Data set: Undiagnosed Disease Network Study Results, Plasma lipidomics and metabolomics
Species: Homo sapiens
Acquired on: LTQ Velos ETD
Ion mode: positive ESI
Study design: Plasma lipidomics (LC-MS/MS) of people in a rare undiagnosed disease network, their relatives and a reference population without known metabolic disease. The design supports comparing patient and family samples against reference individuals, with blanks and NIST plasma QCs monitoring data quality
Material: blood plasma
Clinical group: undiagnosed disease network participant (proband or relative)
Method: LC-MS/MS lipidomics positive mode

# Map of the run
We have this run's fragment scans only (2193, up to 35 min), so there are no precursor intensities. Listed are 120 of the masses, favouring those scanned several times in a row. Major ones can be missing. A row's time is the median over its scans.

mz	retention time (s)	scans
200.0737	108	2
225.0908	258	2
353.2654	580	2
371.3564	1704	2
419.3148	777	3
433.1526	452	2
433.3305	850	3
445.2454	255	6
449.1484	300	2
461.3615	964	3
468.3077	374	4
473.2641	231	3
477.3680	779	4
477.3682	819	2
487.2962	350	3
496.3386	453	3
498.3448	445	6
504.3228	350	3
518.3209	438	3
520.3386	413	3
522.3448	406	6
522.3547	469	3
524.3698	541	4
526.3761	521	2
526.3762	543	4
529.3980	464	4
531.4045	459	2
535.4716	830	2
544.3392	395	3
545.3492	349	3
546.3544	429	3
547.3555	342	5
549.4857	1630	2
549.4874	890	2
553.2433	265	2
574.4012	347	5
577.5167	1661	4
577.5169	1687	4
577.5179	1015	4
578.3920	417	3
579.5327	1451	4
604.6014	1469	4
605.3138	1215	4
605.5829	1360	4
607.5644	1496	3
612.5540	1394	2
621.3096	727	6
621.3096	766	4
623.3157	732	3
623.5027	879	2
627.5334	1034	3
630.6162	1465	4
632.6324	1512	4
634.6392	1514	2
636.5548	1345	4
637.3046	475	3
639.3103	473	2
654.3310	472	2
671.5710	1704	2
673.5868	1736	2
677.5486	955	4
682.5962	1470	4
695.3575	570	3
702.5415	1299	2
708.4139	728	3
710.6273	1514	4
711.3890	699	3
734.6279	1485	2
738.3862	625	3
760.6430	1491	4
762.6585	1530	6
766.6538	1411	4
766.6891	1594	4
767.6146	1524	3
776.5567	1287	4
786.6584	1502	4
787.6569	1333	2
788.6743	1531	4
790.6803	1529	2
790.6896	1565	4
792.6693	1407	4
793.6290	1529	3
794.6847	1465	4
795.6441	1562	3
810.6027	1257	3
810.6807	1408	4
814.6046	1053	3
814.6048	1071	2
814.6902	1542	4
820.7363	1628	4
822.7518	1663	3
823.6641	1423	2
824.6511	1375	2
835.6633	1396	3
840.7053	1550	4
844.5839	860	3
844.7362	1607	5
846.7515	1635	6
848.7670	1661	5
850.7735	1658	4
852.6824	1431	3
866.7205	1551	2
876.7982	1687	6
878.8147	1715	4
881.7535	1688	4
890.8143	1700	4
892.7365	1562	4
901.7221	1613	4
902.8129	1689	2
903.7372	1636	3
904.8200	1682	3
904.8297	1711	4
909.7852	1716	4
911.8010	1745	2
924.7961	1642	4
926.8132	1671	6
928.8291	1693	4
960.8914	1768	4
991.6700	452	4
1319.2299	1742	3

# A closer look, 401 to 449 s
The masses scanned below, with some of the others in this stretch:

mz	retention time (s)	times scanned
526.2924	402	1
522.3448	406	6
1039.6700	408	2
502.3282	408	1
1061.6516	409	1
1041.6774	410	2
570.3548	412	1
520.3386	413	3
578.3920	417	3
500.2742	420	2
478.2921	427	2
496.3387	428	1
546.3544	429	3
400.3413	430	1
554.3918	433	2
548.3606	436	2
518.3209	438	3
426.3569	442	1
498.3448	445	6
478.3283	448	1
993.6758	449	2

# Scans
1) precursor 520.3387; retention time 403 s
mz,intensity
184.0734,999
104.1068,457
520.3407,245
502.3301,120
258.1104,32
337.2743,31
[M+H]+ of LPC 18:2, C26H50NO7P (rule-based lipid annotation).
Peak formulas, by exact mass:
  104.1068 C5H14NO+
  184.0734 C5H15NO4P+
  502.3301 C26H49NO6P+ (H2O lost)
  520.3407 precursor

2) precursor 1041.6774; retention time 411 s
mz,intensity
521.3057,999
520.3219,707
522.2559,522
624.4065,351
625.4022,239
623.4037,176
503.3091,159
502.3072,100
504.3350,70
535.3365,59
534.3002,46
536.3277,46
Ion formula probably C52H101N2O14P2+. The selected precursor is its M+2 isotope peak.

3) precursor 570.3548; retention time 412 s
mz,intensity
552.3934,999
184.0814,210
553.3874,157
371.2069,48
Ion formula probably C30H53NO7P+. A better scan would help confirm this. Some main peaks are unassigned, so the spectrum may be mixed.

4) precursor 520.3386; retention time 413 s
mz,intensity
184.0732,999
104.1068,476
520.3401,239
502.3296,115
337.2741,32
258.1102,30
[M+H]+ of LPC 18:2, C26H50NO7P (rule-based lipid annotation).
Peak formulas, by exact mass:
  104.1068 C5H14NO+
  184.0732 C5H15NO4P+
  502.3296 C26H49NO6P+ (H2O lost)
  520.3401 precursor

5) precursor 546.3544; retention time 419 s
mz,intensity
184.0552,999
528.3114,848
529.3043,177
Ion formula C28H53NO7P+; adduct and structure open. A better scan would help confirm this. Some main peaks are unassigned, so the spectrum may be mixed.

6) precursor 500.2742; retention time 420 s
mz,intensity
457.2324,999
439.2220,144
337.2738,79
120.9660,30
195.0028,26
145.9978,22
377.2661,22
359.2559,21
Tentatively the lipid LPE 18:2 (C23H44NO7P, [M+Na]+). Estimated probability 0.53.
Peak formulas, by exact mass:
  337.2738 C21H37O3+
  439.2220 C21H37NaO6P+ (C2H7NO lost)
  457.2324 C21H39NaO7P+ (C2H5N lost)

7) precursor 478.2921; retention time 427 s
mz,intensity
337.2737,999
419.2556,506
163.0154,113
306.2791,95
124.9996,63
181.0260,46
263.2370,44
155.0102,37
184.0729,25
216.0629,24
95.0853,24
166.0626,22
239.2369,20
Fragments are those of a lysophosphatidylethanolamine. Mass fits LPE 18:2, C23H44NO7P, as [M+H]+. The chain is known only by its carbons and double bonds.
Peak formulas, by exact mass:
  163.0154 C5H8O4P+
  181.0260 C5H10O5P+
  263.2370 C18H31O+
  306.2791 C20H36NO+
  337.2737 C21H37O3+
  419.2556 C21H40O6P+ (C2H5NO lost)

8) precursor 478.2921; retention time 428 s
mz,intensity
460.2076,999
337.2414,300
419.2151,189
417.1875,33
Ion formula C23H45NO7P+; adduct and structure open. A better scan would help confirm this. Some main peaks are unassigned, so the spectrum may be mixed.

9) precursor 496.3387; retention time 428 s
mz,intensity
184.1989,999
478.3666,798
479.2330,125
Ion formula probably C24H51NO7P+. Some main peaks are unassigned, so the spectrum may be mixed.

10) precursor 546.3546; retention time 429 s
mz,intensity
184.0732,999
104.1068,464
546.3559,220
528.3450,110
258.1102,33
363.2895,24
Fragments are those of a lysophosphatidylcholine. Mass fits LPC 20:3, C28H52NO7P, as [M+H]+.
Peak formulas, by exact mass:
  104.1068 C5H14NO+
  184.0732 C5H15NO4P+
  528.3450 C28H51NO6P+ (H2O lost)
  546.3559 precursor

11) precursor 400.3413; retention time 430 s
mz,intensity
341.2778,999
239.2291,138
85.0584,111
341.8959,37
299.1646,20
Ion formula probably C23H46NO4+. Some main peaks are unassigned, so the spectrum may be mixed.

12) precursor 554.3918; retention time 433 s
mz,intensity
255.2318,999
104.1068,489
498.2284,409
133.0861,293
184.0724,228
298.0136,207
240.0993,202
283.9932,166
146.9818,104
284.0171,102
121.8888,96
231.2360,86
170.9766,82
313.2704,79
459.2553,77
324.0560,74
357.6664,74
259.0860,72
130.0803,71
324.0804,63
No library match. No formula scored well. Low-mass fragments fit 133.0861 C6H13O3+, 104.1068 C5H14NO+. Possible markers: 133.0861 (polyethylene glycol unit), 104.1068 (choline).

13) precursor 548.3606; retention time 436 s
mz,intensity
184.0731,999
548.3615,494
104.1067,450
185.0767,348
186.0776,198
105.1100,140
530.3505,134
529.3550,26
Tentatively the lipid LPC 20:3 (C28H52NO7P, [M+H]+). The selected precursor is its M+2 isotope peak. Estimated probability 0.64.

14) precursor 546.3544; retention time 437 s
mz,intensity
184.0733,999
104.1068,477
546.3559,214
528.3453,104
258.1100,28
lysophosphatidylcholine; LPC 20:3; C28H52NO7P; [M+H]+. Double-bond position and branching are not determined.
Peak formulas, by exact mass:
  104.1068 C5H14NO+
  184.0733 C5H15NO4P+
  528.3453 C28H51NO6P+ (H2O lost)
  546.3559 precursor

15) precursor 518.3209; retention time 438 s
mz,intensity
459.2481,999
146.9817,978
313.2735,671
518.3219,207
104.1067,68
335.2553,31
Tentatively the lipid LPC 16:0 (C24H50NO7P, [M+Na]+). Estimated probability 0.64.
Peak formulas, by exact mass:
  104.1067 C5H14NO+
  146.9817 C2H5NaO4P+
  313.2735 C19H37O3+
  459.2481 C21H41NaO7P+ (C3H9N lost)
  518.3219 precursor

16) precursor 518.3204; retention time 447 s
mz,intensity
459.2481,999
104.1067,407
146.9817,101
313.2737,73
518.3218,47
Likely the lipid LPC 16:0 (C24H50NO7P, [M+Na]+). Estimated probability 0.73.
Peak formulas, by exact mass:
  104.1067 C5H14NO+
  146.9817 C2H5NaO4P+
  313.2737 C19H37O3+
  459.2481 C21H41NaO7P+ (C3H9N lost)
  518.3218 precursor

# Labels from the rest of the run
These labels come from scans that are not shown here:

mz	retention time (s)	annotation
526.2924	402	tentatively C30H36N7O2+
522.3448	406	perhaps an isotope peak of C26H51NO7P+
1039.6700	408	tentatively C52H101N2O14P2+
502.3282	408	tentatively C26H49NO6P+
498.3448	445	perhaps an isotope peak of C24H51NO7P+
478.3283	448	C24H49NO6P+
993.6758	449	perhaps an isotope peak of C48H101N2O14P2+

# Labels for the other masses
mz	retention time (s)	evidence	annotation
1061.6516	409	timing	probably [2M+Na]+ of the molecule that gives 520.3386 (LPC 18:2)
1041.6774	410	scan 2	perhaps an isotope peak of C52H101N2O14P2+
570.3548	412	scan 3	tentatively C30H53NO7P+ (the spectrum may be mixed)
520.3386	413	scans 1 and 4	LPC 18:2, C26H50NO7P [M+H]+
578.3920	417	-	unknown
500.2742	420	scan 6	tentatively LPE 18:2, C23H44NO7P [M+Na]+
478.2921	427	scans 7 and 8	LPE 18:2, C23H44NO7P [M+H]+
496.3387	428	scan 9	tentatively C24H51NO7P+ (the spectrum may be mixed)
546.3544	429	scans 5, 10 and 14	LPC 20:3, C28H52NO7P [M+H]+
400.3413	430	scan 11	tentatively C23H46NO4+ (the spectrum may be mixed)
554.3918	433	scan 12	unknown
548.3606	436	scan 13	perhaps an isotope peak of C28H53NO7P+
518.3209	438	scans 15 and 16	likely LPC 16:0, C24H50NO7P [M+Na]+
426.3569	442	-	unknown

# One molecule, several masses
- At 413 s, 2 masses probably come from one molecule, LPC 18:2 (C26H50NO7P): 520.3386 [M+H]+ and 1061.6516 [2M+Na]+.